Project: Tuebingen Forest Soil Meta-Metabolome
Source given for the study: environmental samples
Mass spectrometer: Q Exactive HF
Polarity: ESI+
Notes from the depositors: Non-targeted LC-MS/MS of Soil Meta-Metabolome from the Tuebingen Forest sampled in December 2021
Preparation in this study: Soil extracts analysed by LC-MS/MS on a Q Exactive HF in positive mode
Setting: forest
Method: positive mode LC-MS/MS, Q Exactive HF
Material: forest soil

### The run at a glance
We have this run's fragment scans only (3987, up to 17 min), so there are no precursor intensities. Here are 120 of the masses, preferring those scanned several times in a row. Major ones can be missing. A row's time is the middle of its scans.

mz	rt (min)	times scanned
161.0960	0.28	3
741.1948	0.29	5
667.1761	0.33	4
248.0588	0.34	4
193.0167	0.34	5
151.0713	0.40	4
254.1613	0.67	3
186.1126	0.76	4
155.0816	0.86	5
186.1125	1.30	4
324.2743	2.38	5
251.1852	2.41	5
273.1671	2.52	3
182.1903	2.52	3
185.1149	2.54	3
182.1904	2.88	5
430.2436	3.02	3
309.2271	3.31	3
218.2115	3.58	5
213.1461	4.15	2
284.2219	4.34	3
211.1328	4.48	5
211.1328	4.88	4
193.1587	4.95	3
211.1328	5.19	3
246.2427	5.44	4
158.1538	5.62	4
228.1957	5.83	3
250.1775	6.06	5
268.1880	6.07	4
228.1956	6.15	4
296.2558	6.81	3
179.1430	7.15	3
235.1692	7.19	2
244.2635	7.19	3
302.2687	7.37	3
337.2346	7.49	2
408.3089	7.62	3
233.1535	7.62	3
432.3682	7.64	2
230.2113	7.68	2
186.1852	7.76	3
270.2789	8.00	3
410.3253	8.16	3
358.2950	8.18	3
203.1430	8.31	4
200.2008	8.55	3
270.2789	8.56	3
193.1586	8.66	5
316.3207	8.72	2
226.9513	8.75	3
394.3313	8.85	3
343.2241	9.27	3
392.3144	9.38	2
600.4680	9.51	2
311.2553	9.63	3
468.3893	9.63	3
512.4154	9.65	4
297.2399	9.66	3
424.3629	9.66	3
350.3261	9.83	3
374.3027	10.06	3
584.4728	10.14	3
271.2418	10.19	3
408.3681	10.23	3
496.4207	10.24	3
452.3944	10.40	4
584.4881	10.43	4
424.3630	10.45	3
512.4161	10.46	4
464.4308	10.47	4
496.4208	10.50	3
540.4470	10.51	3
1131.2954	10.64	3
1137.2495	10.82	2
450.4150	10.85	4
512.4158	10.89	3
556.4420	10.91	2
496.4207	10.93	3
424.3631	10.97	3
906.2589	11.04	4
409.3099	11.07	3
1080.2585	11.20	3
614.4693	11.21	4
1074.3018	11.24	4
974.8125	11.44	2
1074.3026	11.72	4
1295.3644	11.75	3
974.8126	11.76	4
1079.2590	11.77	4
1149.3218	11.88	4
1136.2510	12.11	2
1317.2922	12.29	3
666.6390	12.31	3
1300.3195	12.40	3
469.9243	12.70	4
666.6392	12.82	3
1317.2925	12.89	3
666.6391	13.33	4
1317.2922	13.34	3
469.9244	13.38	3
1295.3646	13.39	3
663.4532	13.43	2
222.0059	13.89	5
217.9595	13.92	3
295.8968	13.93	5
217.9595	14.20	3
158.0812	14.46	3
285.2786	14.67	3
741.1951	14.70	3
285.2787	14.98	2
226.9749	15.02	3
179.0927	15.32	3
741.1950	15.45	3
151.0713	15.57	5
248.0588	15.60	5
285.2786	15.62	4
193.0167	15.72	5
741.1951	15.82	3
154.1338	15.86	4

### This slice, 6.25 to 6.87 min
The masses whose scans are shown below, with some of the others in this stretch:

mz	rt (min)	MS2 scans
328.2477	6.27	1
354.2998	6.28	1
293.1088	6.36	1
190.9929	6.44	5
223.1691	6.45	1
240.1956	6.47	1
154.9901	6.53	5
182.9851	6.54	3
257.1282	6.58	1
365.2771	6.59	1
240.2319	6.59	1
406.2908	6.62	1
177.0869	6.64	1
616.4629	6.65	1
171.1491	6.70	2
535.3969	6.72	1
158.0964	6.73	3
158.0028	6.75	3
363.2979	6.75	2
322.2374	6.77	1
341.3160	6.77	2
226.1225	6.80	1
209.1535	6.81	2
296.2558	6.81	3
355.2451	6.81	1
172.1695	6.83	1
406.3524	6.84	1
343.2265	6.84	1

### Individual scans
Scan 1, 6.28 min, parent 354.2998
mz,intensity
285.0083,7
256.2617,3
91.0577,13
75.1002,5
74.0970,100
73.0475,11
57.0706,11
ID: Ion formula probably C21H40NO3+. Another ion of the same compound would help confirm this. Confidence 0.65.
Annotated peaks:
- 57.0706 = C4H9+
- 74.0970 = C4H12N+

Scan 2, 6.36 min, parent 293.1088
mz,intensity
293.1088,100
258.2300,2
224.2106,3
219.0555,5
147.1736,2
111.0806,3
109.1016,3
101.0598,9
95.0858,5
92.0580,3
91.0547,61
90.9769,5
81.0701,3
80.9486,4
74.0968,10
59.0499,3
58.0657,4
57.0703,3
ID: [M+H]+ of C19H17OP, probably Benzyldiphenylphosphine oxide, O=P(Cc1ccccc1)(c1ccccc1)c1ccccc1.

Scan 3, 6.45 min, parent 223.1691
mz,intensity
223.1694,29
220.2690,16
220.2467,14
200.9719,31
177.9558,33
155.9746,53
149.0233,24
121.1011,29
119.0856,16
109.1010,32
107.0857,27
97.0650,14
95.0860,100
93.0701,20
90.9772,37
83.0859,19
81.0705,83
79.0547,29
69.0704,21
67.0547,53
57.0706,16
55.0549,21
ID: Composition C14H23O2+; not identified further. Confidence 0.99.
Possible structures for C14H22O2 [M+H]+ (probability):
- Rishitin, C=C(C)C1CCC2=C(C1)C(C)C(O)C(O)C2 (0.21)
- C=C(C)C(=O)OC1CC2CCC1(C)C2(C)C (0.04)
- other (0.75)
Annotated peaks:
- 55.0549 = C4H7+
- 57.0706 = C4H9+
- 67.0547 = C5H7+
- 69.0704 = C5H9+
- 79.0547 = C6H7+
- 81.0705 = C6H9+
- 83.0859 = C6H11+
- 93.0701 = C7H9+
- 95.0860 = C7H11+
- 97.0650 = C6H9O+
- 107.0857 = C8H11+
- 109.1010 = C8H13+
- 119.0856 = C9H11+
- 121.1011 = C9H13+
- 223.1694 = C14H23O2+ (precursor)

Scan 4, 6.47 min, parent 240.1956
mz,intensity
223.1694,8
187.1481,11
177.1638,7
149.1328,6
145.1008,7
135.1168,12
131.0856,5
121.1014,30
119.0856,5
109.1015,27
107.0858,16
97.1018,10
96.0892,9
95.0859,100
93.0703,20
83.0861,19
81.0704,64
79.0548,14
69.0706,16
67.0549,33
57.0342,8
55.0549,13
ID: Composition C14H26NO2+; not identified further. Confidence 0.99.
Annotated peaks:
- 55.0549 = C4H7+
- 57.0342 = C3H5O+
- 67.0549 = C5H7+
- 69.0706 = C5H9+
- 79.0548 = C6H7+
- 81.0704 = C6H9+
- 83.0861 = C6H11+
- 93.0703 = C7H9+
- 95.0859 = C7H11+
- 97.1018 = C7H13+
- 107.0858 = C8H11+
- 109.1015 = C8H13+
- 119.0856 = C9H11+
- 121.1014 = C9H13+
- 131.0856 = C10H11+
- 135.1168 = C10H15+
- 145.1008 = C11H13+
- 149.1328 = C11H17+ (loss of C3H9NO2)
- 177.1638 = C13H21+ (loss of CH5NO2)
- 187.1481 = C14H19+ (loss of 2 H2O + NH3)
- 223.1694 = C14H23O2+ (loss of NH3)

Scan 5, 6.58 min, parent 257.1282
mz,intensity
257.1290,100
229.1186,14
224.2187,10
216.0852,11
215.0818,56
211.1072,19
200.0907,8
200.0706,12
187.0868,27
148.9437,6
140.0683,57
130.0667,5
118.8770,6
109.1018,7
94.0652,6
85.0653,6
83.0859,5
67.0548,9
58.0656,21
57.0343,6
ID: Composition C15H17N2O2+; not identified further. Confidence 0.94.
Annotated peaks:
- 57.0343 = C3H5O+
- 58.0656 = C3H8N+
- 67.0548 = C5H7+
- 83.0859 = C6H11+
- 85.0653 = C5H9O+
- 94.0652 = C6H8N+
- 109.1018 = C8H13+
- 187.0868 = C11H11N2O+ (loss of C4H6O)
- 200.0706 = C12H10NO2+ (loss of C3H7N)
- 215.0818 = C12H11N2O2+ (loss of C3H6)
- 257.1290 = C15H17N2O2+ (precursor)

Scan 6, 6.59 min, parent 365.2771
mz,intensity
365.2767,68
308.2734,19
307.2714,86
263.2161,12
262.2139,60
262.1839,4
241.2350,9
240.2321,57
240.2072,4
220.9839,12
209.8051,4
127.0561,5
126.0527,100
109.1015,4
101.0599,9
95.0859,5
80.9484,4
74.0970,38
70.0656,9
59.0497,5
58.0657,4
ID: [M+Na]+ of C19H38N2O3; probably Lauramidopropyl betaine, CCCCCCCCCCCC(=O)NCCC[N+](C)(C)CC(=O)[O-] or a near isomer. Confidence 0.90. Class: Carboxylic acids and derivatives.
Annotated peaks:
- 59.0497 = C3H7O+
- 70.0656 = C4H8N+
- 74.0970 = C4H12N+
- 95.0859 = C7H11+
- 101.0599 = C5H9O2+
- 109.1015 = C8H13+
- 126.0527 = C4H9NNaO2+
- 240.2321 = C15H30NO+
- 262.2139 = C15H29NNaO+
- 365.2767 = C19H38N2NaO3+ (precursor)

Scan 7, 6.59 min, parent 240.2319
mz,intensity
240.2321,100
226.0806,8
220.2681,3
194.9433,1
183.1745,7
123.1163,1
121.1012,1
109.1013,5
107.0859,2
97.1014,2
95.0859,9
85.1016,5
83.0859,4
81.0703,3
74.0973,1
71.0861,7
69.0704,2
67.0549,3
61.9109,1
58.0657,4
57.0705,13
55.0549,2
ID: Composition C15H30NO+; not identified further. Confidence 1.00.
Possible structures for C15H31NO2 [M+H-H2O]+ (probability):
- Lauric isopropanolamide, CCCCCCCCCCCC(=O)NCC(C)O (0.15)
- N-(3-hydroxypropyl)dodecanamide, CCCCCCCCCCCC(=O)NCCCO (0.08)
- other (0.77)
Annotated peaks:
- 55.0549 = C4H7+
- 57.0705 = C4H9+
- 58.0657 = C3H8N+
- 67.0549 = C5H7+
- 69.0704 = C5H9+
- 71.0861 = C5H11+
- 74.0973 = C4H12N+
- 81.0703 = C6H9+
- 83.0859 = C6H11+
- 85.1016 = C6H13+
- 95.0859 = C7H11+
- 97.1014 = C7H13+
- 107.0859 = C8H11+
- 109.1013 = C8H13+
- 121.1012 = C9H13+
- 123.1163 = C9H15+
- 183.1745 = C12H23O+ (loss of C3H7N)
- 240.2321 = C15H30NO+ (precursor)

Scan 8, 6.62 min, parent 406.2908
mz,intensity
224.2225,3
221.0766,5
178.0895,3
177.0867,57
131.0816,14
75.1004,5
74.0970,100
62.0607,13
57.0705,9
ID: Fragments with one fitting formula: 131.0816 C5H11N2O2+, 74.0970 C4H12N+, 62.0607 C2H8NO+.

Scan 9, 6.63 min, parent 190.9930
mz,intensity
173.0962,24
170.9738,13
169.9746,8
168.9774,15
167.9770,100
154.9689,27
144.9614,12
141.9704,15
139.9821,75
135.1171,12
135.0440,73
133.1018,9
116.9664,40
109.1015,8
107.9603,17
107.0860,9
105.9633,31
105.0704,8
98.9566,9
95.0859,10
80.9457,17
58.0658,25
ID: Reads as inorganic or metal-containing ion. Confidence 0.80.

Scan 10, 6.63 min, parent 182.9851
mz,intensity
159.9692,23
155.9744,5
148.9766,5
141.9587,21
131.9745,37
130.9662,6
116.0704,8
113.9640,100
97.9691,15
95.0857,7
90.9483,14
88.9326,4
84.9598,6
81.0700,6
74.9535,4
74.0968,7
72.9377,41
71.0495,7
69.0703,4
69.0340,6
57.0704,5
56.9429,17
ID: Reads as inorganic or metal-containing ion. Confidence 0.80.

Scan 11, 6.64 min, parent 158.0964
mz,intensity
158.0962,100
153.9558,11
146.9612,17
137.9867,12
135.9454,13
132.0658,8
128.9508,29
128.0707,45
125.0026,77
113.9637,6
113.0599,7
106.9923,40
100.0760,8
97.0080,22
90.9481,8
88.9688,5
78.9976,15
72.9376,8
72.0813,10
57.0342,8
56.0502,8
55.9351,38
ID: No annotation.

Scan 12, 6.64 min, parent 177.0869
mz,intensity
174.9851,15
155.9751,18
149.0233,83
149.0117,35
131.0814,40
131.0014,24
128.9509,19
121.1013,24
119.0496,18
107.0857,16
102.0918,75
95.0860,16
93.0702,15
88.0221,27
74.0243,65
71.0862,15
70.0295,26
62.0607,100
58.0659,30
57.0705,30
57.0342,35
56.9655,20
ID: Likely formula C6H12N2O4 ([M+H]+, ion C6H13N2O4+). Confidence 0.71.
Annotated peaks:
- 57.0342 = C3H5O+
- 57.0705 = C4H9+
- 58.0659 = C3H8N+
- 62.0607 = C2H8NO+
- 70.0295 = C3H4NO+
- 71.0862 = C5H11+
- 74.0243 = C2H4NO2+
- 102.0918 = C5H12NO+ (loss of CHNO3)
- 131.0814 = C5H11N2O2+ (loss of CH2O2)

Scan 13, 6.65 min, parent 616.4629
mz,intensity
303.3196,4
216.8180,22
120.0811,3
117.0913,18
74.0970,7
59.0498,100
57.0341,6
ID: [M+NH4]+ of C30H62O11, probably PPG (10), CC(O)COC(C)COC(C)COC(C)COC(C)COC(C)COC(C)COC(C)COC(C)COC(C)CO. Confidence 0.78. Class: Organooxygen compounds.
Possible structures for C30H62O11 [M+NH4]+ (probability):
- PPG (10), CC(O)COC(C)COC(C)COC(C)COC(C)COC(C)COC(C)COC(C)COC(C)COC(C)CO (0.78)
- CC(O)COC(C)COC(C)COC(C)COC(C)COCC(C)OCC(C)OCC(C)OCC(C)OCC(C)O (0.06)
- other (0.16)
Annotated peaks:
- 57.0341 = C3H5O+
- 59.0498 = C3H7O+
- 117.0913 = C6H13O2+

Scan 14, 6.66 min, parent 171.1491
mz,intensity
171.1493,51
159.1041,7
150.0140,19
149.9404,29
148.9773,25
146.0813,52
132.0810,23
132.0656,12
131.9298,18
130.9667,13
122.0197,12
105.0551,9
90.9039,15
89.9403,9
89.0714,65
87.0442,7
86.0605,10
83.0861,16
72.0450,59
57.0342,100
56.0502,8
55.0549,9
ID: Likely formula C9H18N2O ([M+H]+, ion C9H19N2O+). Confidence 0.81.
Annotated peaks:
- 55.0549 = C4H7+
- 56.0502 = C3H6N+
- 57.0342 = C3H5O+
- 72.0450 = C3H6NO+ (loss of C6H13N)
- 83.0861 = C6H11+ (loss of C3H8N2O)
- 86.0605 = C4H8NO+ (loss of C5H11N)
- 89.0714 = C3H9N2O+ (loss of C6H10)
- 171.1493 = C9H19N2O+ (precursor)

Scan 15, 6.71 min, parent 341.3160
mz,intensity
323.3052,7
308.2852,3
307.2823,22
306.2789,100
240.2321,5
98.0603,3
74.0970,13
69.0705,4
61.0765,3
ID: Composition C20H41N2O2+; not identified further.

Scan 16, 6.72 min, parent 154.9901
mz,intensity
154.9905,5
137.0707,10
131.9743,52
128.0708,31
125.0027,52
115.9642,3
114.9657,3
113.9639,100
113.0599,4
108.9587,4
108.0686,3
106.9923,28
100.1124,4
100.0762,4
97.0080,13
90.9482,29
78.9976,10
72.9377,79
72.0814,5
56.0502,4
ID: Likely iron adduct ion: FeC4H7N2O+. Confidence 0.90.

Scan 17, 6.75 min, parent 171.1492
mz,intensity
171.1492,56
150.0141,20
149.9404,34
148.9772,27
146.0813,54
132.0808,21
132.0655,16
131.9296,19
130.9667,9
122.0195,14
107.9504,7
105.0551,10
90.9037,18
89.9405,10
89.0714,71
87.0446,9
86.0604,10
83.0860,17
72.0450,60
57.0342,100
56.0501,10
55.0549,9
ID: Likely formula C9H18N2O ([M+H]+, ion C9H19N2O+). Confidence 0.81.
Annotated peaks:
- 55.0549 = C4H7+
- 56.0501 = C3H6N+
- 57.0342 = C3H5O+
- 72.0450 = C3H6NO+ (loss of C6H13N)
- 83.0860 = C6H11+ (loss of C3H8N2O)
- 86.0604 = C4H8NO+ (loss of C5H11N)
- 89.0714 = C3H9N2O+ (loss of C6H10)
- 171.1492 = C9H19N2O+ (precursor)

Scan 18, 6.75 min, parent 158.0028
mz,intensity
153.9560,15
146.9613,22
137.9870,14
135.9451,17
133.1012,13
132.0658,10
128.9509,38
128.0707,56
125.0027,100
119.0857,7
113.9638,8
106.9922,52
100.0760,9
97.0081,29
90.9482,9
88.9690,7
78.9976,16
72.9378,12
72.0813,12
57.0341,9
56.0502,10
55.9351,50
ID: No annotation.

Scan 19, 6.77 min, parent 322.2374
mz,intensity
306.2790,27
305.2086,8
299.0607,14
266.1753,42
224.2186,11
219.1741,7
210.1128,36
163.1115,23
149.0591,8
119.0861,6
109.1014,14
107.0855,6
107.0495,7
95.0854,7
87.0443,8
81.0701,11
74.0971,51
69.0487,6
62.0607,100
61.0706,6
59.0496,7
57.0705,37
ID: Likely formula C19H31NO3 ([M+H]+, ion C19H32NO3+). Confidence 0.88.
Possible structures for C19H31NO3 [M+H]+ (probability):
- CC(C)(C)c1cc(CCC(=O)NCCO)cc(C(C)(C)C)c1O (0.38)
- CC(C)(C)c1cc(CCC(=O)OCCN)cc(C(C)(C)C)c1O (in silico) (0.08)
- other (0.54)
Annotated peaks:
- 57.0705 = C4H9+
- 59.0496 = C3H7O+
- 62.0607 = C2H8NO+
- 74.0971 = C4H12N+
- 81.0701 = C6H9+
- 87.0443 = C4H7O2+
- 95.0854 = C7H11+
- 107.0495 = C7H7O+
- 107.0855 = C8H11+
- 109.1014 = C8H13+
- 119.0861 = C9H11+
- 163.1115 = C11H15O+
- 210.1128 = C11H16NO3+
- 219.1741 = C15H23O+
- 266.1753 = C15H24NO3+ (loss of C4H8)

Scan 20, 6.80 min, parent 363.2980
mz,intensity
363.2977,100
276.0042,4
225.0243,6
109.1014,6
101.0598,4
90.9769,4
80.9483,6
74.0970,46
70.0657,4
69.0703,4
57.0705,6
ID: Tentatively the lipid FA 18:1;O amide of ethylenediamine (C20H40N2O2, [M+Na]+). Another ion of the same compound would help confirm this. Confidence 0.55.
Annotated peaks:
- 57.0705 = C4H9+
- 69.0703 = C5H9+
- 70.0657 = C4H8N+
- 74.0970 = C4H12N+
- 101.0598 = C5H9O2+
- 109.1014 = C8H13+
- 363.2977 = C20H40N2NaO2+ (precursor)

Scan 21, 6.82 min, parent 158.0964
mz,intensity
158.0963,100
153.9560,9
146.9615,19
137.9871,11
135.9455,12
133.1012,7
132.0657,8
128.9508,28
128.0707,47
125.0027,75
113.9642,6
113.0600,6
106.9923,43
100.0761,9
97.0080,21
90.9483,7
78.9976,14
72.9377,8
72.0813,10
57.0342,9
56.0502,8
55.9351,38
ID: No annotation.

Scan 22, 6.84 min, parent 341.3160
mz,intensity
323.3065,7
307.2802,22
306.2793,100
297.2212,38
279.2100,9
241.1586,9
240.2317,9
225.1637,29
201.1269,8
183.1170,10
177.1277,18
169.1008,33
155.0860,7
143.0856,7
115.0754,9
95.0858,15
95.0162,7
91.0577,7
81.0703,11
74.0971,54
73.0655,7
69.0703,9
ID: Elutes with scan 20, and together they fit one molecule, C20H40N2O2, as [M+Na]+ there and [M+H]+ here. So this ion is probably C20H41N2O2+.
Annotated peaks:
- 69.0703 = C5H9+
- 73.0655 = C4H9O+
- 74.0971 = C4H12N+
- 81.0703 = C6H9+
- 95.0858 = C7H11+
- 115.0754 = C6H11O2+
- 143.0856 = C11H11+
- 177.1277 = C12H17O+
- 306.2793 = C20H36NO+ (loss of H2O + NH3)
- 323.3065 = C20H39N2O+ (loss of H2O)

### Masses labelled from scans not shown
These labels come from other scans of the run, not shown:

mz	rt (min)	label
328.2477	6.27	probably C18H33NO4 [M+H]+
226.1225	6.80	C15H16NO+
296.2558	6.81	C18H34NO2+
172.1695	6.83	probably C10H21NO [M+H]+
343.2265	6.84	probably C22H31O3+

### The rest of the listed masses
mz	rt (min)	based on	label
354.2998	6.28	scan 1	tentatively C21H40NO3+
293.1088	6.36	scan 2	likely Benzyldiphenylphosphine oxide, C19H17OP [M+H]+, usually a lab contaminant
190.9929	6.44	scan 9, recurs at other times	probably an inorganic or metal-containing ion (perhaps background, or a peak's tail)
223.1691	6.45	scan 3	C14H23O2+
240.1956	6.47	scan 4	C14H26NO2+
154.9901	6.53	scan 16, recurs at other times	probably an iron adduct ion (perhaps background, or a peak's tail)
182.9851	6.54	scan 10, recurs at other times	probably an inorganic or metal-containing ion (perhaps background, or a peak's tail)
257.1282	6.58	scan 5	C15H17N2O2+
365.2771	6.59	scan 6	likely Lauramidopropyl betaine or an isomer, C19H38N2O3 [M+Na]+, usually a lab contaminant
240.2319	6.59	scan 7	C15H30NO+
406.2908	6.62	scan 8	unassigned
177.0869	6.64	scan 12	probably C6H12N2O4 [M+H]+
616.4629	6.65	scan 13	likely PPG (10), C30H62O11 [M+NH4]+, usually a lab contaminant
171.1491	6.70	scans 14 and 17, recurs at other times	probably C9H18N2O [M+H]+ (perhaps background, or a peak's tail)
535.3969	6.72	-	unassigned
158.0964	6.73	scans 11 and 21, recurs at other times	unassigned (perhaps background, or a peak's tail)
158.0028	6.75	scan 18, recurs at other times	unassigned (perhaps background, or a peak's tail)
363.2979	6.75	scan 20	tentatively FA 18:1;O amide of ethylenediamine, C20H40N2O2 [M+Na]+
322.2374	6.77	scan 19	probably C19H31NO3 [M+H]+
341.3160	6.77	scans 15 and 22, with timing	probably [M+H]+ of the molecule that gives 363.2979 (tentatively FA 18:1;O amide of ethylenediamine)
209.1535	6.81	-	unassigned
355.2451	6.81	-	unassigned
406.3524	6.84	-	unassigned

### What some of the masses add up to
- At 6.75 min, 2 masses probably come from one molecule, tentatively FA 18:1;O amide of ethylenediamine (C20H40N2O2): 363.2979 [M+Na]+ and 341.3160 [M+H]+.